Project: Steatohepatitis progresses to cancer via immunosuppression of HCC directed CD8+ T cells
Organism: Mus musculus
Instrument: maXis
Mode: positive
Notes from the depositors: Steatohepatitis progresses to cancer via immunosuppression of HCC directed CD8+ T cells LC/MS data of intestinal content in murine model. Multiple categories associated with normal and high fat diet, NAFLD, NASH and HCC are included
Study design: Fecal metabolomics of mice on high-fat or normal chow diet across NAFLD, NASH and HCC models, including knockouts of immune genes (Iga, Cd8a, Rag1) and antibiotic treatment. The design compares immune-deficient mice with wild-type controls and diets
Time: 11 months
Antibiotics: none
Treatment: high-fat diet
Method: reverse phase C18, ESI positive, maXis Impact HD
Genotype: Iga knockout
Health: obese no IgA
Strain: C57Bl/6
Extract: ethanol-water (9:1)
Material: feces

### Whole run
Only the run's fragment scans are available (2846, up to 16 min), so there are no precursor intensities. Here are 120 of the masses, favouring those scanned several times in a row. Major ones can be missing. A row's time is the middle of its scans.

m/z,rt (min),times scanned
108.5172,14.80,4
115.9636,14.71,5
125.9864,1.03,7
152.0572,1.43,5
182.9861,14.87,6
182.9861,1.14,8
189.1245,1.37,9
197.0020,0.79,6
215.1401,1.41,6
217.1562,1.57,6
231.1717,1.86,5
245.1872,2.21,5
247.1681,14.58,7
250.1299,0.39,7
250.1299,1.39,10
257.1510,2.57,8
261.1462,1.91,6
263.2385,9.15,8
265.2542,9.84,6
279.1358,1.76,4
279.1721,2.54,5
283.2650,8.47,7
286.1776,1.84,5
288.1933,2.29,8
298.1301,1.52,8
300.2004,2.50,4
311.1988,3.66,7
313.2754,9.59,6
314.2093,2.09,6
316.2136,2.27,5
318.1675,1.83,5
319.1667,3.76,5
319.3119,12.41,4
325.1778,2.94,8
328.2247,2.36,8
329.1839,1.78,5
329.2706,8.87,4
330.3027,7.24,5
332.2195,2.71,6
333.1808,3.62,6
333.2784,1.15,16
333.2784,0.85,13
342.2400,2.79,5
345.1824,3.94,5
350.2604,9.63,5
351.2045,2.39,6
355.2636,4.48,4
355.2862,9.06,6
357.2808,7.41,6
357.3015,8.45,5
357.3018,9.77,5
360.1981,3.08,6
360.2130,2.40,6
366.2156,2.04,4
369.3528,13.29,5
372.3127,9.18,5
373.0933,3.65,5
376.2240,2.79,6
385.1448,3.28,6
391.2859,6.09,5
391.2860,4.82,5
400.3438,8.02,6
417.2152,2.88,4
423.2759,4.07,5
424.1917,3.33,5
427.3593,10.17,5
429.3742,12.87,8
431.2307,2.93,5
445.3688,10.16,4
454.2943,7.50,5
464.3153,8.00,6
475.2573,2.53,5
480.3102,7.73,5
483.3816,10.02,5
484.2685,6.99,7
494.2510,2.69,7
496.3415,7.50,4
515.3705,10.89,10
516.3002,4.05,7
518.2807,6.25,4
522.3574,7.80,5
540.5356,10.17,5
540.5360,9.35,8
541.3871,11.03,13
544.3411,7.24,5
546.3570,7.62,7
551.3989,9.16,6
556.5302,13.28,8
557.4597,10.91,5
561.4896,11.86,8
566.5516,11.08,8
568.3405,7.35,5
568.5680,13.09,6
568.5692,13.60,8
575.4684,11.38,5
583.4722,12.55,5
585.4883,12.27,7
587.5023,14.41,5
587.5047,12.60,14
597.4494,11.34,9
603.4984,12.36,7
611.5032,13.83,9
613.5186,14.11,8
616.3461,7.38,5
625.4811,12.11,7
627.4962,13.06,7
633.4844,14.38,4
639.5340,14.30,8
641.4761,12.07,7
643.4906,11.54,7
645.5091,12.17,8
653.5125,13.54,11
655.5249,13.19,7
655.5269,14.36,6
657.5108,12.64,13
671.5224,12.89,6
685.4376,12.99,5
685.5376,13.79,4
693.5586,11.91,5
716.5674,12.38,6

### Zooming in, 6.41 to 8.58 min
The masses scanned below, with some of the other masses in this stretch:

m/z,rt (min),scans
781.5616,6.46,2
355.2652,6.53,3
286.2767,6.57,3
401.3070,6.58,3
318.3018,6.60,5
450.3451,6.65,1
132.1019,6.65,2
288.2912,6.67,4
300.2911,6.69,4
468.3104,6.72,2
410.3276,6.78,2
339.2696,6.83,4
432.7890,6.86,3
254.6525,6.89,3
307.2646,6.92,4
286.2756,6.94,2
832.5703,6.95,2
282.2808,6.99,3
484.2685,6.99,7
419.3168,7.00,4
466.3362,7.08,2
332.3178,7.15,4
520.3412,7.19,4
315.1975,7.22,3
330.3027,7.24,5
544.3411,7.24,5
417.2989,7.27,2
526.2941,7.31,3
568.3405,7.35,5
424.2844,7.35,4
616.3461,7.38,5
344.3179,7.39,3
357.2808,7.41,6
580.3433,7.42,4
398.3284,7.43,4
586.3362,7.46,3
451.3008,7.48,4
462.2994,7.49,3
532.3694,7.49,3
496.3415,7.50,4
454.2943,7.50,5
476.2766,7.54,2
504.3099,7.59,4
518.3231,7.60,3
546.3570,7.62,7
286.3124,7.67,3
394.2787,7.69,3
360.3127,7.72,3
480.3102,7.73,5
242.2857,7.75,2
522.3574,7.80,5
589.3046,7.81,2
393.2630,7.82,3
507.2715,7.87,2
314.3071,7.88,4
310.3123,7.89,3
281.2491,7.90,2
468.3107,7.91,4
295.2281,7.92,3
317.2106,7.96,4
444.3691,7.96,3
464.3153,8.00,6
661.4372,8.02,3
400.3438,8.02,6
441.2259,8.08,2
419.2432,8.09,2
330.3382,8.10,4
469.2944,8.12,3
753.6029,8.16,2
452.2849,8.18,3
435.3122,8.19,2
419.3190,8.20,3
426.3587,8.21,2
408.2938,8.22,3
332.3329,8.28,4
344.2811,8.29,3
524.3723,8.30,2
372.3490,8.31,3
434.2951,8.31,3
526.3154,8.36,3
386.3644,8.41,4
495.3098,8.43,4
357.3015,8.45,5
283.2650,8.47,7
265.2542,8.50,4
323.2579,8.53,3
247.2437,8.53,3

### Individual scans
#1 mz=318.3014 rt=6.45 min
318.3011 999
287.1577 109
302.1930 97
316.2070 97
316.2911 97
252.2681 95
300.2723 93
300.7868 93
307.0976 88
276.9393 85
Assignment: Tentative composition C18H40NO3+.

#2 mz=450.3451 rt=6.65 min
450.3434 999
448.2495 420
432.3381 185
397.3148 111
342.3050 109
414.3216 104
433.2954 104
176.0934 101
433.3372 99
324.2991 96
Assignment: Neutral losses: 2 H2O to 414.3216.

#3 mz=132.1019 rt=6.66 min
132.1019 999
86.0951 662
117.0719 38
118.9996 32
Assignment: Tentative composition C6H14NO2+. This scan alone may not settle the call.

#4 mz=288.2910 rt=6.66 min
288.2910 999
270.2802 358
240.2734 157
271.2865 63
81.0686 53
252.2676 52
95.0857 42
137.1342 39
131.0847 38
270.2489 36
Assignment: Likely formula C17H37NO2 ([M+H]+, ion C17H38NO2+).
Peak assignments: m/z 288.2910 precursor; m/z 270.2802 C17H36NO+; m/z 252.2676 C17H34N+; m/z 95.0857 C7H11+

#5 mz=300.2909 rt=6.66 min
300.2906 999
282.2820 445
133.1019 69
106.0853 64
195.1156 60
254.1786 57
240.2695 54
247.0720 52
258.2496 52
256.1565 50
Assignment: Ion formula C18H38NO2+; adduct and structure open.

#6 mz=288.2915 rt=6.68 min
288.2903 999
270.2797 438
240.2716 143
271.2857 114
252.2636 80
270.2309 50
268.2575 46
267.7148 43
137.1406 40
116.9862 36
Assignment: Tentative composition C17H38NO2+.
Peak assignments: m/z 288.2903 precursor; m/z 270.2797 C17H36NO+

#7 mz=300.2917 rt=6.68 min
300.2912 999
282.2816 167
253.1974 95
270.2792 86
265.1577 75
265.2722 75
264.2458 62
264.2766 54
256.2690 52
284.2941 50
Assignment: Ion formula C18H38NO2+; adduct and structure open.

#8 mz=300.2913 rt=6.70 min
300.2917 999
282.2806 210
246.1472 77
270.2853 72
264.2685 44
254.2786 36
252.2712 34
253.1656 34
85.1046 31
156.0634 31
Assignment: Ion formula C18H38NO2+; adduct and structure open.

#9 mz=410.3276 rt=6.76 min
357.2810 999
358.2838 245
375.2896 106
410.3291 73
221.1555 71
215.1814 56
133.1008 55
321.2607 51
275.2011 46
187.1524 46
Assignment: Likely formula C24H40O4 ([M+NH4]+, ion C24H44NO4+). Class: Steroids and steroid derivatives.
Peak assignments: m/z 410.3291 precursor; m/z 375.2896 C24H39O3+; m/z 357.2810 C24H37O2+; m/z 321.2607 C24H33+; m/z 221.1555 C14H21O2+; m/z 215.1814 C16H23+; m/z 133.1008 C10H13+
Structure candidates for C24H40O4 [M+NH4]+, most likely first: Deoxycholic acid, CC(CCC(=O)O)C1CCC2C3CCC4CC(O)CCC4(C)C3CC(O)C12C: 20%; Hyodeoxycholic acid, CC(CCC(=O)O)C1CCC2C3CC(O)C4CC(O)CCC4(C)C3CCC12C: 12%; ChenoDeoxyCholic acid, CC(CCC(=O)O)C1CCC2C3C(O)CC4CC(O)CCC4(C)C3CCC12C: 8%; 11beta,12beta-Dihydroxy-5beta-cholan-24-oic Acid, CC(CCC(=O)O)C1CCC2C3CCC4CCCCC4(C)C3C(O)C(O)C12C: 7%; CC(CCC(=O)O)C1CCC2C3CCC4CC(O)CCC4(C)C3C(O)CC12C: 6%; something else: 47%

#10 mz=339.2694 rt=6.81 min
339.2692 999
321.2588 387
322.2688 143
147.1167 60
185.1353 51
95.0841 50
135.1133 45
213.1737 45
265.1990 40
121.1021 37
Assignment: Tentative composition C24H35O+.
Peak assignments: m/z 339.2692 precursor; m/z 321.2588 C24H33+; m/z 147.1167 C11H15+; m/z 121.1021 C9H13+

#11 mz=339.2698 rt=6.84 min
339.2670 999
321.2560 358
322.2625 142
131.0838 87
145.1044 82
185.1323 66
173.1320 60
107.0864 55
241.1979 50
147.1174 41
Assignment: Tentative composition C24H35O+.
Peak assignments: m/z 339.2670 precursor; m/z 321.2560 C24H33+; m/z 185.1323 C14H17+; m/z 173.1320 C13H17+; m/z 147.1174 C11H15+; m/z 107.0864 C8H11+

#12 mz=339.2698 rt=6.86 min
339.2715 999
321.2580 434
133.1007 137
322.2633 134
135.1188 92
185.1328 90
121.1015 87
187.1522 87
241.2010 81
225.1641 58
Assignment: Tentative composition C24H35O+.
Peak assignments: m/z 321.2580 C24H33+; m/z 225.1641 C17H21+; m/z 185.1328 C14H17+; m/z 133.1007 C10H13+; m/z 121.1015 C9H13+
Structure candidates for C24H34O [M+H]+, most likely first: C=CC=C(C)C1CCC2C3CC=C4CC(=O)CCC4(C)C3CCC12C: 20%; CC12CCC3C(CCC4CC(=C5C=CC=C5)CCC43C)C1CCC2O: 5%; something else: 75%

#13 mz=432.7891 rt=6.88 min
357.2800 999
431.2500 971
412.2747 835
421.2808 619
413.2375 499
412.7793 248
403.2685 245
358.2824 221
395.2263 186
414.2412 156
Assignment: No confident match or formula.

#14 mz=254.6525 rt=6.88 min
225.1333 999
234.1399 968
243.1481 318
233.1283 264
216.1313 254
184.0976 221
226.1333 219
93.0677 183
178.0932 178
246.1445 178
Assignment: Unassigned.

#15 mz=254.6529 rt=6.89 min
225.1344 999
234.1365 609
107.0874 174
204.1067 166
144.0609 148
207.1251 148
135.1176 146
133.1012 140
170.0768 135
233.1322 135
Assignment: No confident match or formula.

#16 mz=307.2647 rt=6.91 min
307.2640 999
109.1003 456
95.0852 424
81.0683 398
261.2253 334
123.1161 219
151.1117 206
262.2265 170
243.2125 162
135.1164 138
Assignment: A weak lead: FA 18:3 ethyl ester, C20H34O2, [M+H]+.

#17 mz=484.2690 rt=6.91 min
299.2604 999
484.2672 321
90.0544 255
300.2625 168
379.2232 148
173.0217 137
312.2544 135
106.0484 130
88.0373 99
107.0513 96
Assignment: A weak lead: LPS 15:0, C21H42NO9P, [M+H]+.
Peak assignments: m/z 484.2672 precursor; m/z 379.2232 C18H36O6P+; m/z 312.2544 C18H34NO3+; m/z 299.2604 C18H35O3+; m/z 173.0217 C3H10O6P+; m/z 90.0544 C3H8NO2+

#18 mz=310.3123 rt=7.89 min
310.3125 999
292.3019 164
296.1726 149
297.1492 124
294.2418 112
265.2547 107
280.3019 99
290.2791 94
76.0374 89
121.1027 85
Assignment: Tentative composition C20H40NO+.

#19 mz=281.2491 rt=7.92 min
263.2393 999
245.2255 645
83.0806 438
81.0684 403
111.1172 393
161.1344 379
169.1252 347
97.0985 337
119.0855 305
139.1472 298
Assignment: Neutral losses: H2O to 263.2393. Low-mass fragments fit 111.1172 C8H15+.

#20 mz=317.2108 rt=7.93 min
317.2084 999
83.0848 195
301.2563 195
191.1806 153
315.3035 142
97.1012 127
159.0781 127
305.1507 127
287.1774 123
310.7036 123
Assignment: Ion formula C18H30NaO3+; adduct and structure open. Another ion of the same compound would help confirm this.

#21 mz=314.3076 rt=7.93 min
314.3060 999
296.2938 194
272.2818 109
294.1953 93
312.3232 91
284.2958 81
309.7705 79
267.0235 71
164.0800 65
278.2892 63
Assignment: Tentative composition C19H40NO2+.

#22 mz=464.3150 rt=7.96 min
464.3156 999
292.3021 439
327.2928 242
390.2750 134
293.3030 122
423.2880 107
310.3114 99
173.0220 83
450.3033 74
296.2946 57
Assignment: A weak lead: LPE O-18:2, C23H46NO6P, [M+H]+.
Peak assignments: m/z 464.3156 precursor; m/z 423.2880 C21H44O6P+; m/z 390.2750 C20H41NO4P+; m/z 310.3114 C20H40NO+; m/z 296.2946 C19H38NO+; m/z 292.3021 C20H38N+; m/z 173.0220 C3H10O6P+

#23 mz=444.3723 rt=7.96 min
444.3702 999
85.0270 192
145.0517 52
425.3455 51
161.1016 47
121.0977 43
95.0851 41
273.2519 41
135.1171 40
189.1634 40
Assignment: Tentative composition C25H50NO5+. This scan alone may not settle the call.

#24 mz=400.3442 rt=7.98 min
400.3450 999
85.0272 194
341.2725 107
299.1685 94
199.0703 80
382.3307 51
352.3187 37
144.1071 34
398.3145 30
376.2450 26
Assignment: Ion formula C23H46NO4+; adduct and structure open.

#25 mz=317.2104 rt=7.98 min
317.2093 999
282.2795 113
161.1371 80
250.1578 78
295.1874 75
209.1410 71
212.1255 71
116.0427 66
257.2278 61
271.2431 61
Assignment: Ion formula C18H30NaO3+; adduct and structure open. Another ion of the same compound would help confirm this.

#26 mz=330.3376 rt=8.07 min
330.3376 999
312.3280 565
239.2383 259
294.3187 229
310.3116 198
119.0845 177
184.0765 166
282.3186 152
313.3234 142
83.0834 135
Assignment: Ion formula C20H44NO2+; adduct and structure open.

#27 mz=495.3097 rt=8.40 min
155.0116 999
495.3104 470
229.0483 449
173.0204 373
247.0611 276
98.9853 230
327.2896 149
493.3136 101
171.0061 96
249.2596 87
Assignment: Likely the lipid LPG O-18:2 (C24H47O8P, [M+H]+).
Peak assignments: m/z 495.3104 precursor; m/z 327.2896 C20H39O3+; m/z 249.2596 C18H33+; m/z 173.0204 C3H10O6P+; m/z 171.0061 C3H8O6P+; m/z 155.0116 C3H8O5P+; m/z 98.9853 H4O4P+

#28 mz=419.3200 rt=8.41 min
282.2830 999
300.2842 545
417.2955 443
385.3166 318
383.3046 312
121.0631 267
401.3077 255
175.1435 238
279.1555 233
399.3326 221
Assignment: Tentative composition C26H43O4+. This scan alone may not settle the call. Some main peaks are unassigned, so the spectrum may be mixed.

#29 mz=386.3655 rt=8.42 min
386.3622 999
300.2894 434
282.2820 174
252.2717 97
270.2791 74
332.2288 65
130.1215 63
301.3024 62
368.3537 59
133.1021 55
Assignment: Tentative composition C23H48NO3+.
Peak assignments: m/z 386.3622 precursor; m/z 368.3537 C23H46NO2+; m/z 300.2894 C18H38NO2+; m/z 270.2791 C17H36NO+; m/z 133.1021 C10H13+; m/z 130.1215 C7H16NO+

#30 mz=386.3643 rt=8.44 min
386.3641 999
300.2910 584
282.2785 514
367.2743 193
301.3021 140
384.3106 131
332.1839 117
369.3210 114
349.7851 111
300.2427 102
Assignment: Tentative composition C23H48NO3+.

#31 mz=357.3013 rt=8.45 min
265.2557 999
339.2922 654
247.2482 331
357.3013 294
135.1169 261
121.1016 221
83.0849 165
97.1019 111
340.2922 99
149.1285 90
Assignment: Ion formula C21H41O4+; adduct and structure open. This scan alone may not settle the call.
Peak assignments: m/z 357.3013 precursor; m/z 339.2922 C21H39O3+; m/z 135.1169 C10H15+; m/z 121.1016 C9H13+; m/z 97.1019 C7H13+; m/z 83.0849 C6H11+

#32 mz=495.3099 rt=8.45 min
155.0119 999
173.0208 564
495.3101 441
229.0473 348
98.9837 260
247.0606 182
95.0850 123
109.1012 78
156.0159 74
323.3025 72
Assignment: Likely the lipid LPG O-18:2 (C24H47O8P, [M+H]+).
Peak assignments: m/z 495.3101 precursor; m/z 229.0473 C6H14O7P+; m/z 173.0208 C3H10O6P+; m/z 109.1012 C8H13+; m/z 98.9837 H4O4P+; m/z 95.0850 C7H11+

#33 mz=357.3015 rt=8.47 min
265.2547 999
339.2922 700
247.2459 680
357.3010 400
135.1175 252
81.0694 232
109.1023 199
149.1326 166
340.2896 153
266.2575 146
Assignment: Ion formula C21H41O4+; adduct and structure open. This scan alone may not settle the call.
Peak assignments: m/z 339.2922 C21H39O3+; m/z 265.2547 C18H33O+; m/z 149.1326 C11H17+; m/z 135.1175 C10H15+; m/z 109.1023 C8H13+; m/z 81.0694 C6H9+

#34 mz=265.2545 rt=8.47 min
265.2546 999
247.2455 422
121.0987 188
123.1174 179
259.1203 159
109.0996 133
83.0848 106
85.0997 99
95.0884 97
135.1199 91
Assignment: Ion formula C18H33O+; adduct and structure open.

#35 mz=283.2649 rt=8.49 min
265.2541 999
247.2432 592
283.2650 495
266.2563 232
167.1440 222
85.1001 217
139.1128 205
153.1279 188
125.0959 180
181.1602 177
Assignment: Likely formula C18H34O2 ([M+H]+, ion C18H35O2+). Class: Fatty Acyls.
Peak assignments: m/z 283.2650 precursor; m/z 265.2541 C18H33O+; m/z 247.2432 C18H31+; m/z 181.1602 C12H21O+; m/z 167.1440 C11H19O+; m/z 153.1279 C10H17O+; m/z 139.1128 C9H15O+; m/z 125.0959 C8H13O+; m/z 85.1001 C6H13+

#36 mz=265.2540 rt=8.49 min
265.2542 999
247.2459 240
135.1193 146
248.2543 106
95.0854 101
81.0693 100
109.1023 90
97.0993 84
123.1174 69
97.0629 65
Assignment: Comes out with scan 35, and the two masses fit one molecule, C18H34O2, as [M+H]+ there and [M+H-H2O]+ here. The ion is then C18H33O+.

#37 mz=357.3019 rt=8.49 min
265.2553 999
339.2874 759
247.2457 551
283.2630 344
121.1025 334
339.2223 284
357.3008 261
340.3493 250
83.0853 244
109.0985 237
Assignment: Ion formula C21H41O4+; adduct and structure open. Some main peaks are unassigned, so the spectrum may be mixed.

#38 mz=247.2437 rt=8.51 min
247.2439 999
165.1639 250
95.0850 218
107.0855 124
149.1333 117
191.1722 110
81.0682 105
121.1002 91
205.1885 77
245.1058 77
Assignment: Ion formula C18H31+; adduct and structure open.

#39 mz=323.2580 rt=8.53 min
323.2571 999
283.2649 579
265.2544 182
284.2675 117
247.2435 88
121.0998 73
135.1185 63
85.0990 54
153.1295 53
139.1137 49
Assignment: Tentative composition C18H36NaO3+.
Peak assignments: m/z 323.2571 precursor; m/z 283.2649 C18H35O2+; m/z 265.2544 C18H33O+; m/z 247.2435 C18H31+

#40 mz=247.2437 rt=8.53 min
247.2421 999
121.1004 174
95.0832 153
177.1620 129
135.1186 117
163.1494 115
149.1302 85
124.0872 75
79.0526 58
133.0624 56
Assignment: Tentative composition C18H31+.

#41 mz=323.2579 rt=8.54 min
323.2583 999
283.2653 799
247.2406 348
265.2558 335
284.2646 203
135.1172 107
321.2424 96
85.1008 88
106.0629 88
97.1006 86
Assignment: Tentative composition C18H36NaO3+.
Peak assignments: m/z 323.2583 precursor; m/z 283.2653 C18H35O2+; m/z 135.1172 C10H15+; m/z 97.1006 C7H13+; m/z 85.1008 C6H13+

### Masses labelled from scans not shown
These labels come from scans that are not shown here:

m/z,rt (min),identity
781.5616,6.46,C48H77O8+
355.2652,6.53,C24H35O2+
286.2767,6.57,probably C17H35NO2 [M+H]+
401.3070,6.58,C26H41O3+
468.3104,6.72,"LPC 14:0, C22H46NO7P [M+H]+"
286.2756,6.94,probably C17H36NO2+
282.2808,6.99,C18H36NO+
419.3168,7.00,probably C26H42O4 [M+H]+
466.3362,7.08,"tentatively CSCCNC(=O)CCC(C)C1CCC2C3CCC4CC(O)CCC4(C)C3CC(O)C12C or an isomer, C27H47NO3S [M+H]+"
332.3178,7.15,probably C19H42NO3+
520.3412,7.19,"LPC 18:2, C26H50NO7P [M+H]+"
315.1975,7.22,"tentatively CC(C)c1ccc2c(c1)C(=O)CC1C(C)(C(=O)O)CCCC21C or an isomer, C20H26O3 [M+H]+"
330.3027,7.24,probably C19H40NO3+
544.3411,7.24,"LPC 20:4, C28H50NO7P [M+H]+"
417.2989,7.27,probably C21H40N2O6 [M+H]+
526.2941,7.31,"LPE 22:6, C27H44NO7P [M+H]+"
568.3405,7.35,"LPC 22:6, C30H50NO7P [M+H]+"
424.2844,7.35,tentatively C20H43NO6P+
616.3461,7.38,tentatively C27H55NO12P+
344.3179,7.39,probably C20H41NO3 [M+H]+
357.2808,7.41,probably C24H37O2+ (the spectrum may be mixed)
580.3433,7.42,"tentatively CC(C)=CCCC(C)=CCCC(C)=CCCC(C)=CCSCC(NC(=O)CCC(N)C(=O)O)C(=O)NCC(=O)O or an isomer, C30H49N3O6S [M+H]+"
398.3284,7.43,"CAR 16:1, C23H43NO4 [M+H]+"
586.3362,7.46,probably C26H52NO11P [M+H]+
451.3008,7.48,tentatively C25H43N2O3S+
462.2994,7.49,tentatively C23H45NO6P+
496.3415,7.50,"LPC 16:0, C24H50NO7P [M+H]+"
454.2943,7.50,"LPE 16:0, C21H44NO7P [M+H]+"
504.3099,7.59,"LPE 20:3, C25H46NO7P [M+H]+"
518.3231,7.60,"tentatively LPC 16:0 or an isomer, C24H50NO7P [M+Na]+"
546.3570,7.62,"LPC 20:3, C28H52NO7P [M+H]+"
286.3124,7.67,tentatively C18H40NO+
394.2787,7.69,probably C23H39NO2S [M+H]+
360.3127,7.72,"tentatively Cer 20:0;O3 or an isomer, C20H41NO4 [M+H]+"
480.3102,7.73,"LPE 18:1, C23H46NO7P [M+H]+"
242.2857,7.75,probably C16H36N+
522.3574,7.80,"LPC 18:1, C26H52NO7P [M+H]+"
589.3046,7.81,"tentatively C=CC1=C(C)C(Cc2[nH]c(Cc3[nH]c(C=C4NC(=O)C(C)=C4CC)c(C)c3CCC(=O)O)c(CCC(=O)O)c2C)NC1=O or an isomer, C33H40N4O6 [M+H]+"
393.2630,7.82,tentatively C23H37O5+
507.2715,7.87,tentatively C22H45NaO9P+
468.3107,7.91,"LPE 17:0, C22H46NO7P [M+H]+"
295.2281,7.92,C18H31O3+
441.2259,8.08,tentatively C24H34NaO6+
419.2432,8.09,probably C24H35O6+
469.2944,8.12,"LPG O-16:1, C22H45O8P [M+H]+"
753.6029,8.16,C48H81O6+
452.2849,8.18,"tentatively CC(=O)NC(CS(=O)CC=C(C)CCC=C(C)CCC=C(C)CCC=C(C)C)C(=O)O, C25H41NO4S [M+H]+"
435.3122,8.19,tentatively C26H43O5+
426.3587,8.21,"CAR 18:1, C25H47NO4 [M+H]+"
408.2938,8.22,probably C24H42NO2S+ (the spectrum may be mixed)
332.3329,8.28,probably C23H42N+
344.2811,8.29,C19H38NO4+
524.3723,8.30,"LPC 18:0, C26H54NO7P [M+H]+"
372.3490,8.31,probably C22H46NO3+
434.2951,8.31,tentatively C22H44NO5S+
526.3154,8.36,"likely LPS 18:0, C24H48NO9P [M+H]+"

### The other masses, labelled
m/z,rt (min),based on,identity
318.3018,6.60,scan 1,tentatively C18H40NO3+
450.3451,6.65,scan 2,not assigned
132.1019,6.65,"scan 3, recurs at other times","tentatively C6H14NO2+ (perhaps background, or a peak's tail)"
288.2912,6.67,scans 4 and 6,probably C17H37NO2 [M+H]+
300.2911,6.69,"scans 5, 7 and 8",probably C18H38NO2+
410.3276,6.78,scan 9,probably C24H40O4 [M+NH4]+
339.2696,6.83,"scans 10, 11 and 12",tentatively C24H35O+
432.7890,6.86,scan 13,not assigned
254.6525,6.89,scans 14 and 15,not assigned
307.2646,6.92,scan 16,"tentatively FA 18:3 ethyl ester, C20H34O2 [M+H]+"
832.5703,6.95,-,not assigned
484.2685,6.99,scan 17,"tentatively LPS 15:0, C21H42NO9P [M+H]+"
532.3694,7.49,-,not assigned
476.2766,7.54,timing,probably [M+Na]+ of the molecule that gives 454.2943 (LPE 16:0)
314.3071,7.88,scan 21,tentatively C19H40NO2+
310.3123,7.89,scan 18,tentatively C20H40NO+
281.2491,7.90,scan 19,not assigned
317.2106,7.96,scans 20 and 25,probably C18H30NaO3+
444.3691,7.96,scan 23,tentatively C25H50NO5+
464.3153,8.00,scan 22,"tentatively LPE O-18:2, C23H46NO6P [M+H]+"
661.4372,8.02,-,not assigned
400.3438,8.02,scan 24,probably C23H46NO4+
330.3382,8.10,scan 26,probably C20H44NO2+
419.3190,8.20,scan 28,tentatively C26H43O4+ (the spectrum may be mixed)
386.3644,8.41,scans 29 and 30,tentatively C23H48NO3+
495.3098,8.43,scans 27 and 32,"likely LPG O-18:2, C24H47O8P [M+H]+"
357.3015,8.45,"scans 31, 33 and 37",probably C21H41O4+
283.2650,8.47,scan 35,probably C18H34O2 [M+H]+
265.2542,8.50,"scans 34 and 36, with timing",probably [M+H-H2O]+ of the molecule that gives 283.2650 (C18H34O2)
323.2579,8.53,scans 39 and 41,tentatively C18H36NaO3+
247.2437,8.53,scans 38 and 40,probably C18H31+

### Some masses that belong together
- At 7.50 min, 2 masses probably come from one molecule, LPE 16:0 (C21H44NO7P): 454.2943 [M+H]+ and 476.2766 [M+Na]+.
- At 8.47 min, 2 masses probably come from one molecule, C18H34O2: 283.2650 [M+H]+ and 265.2542 [M+H-H2O]+.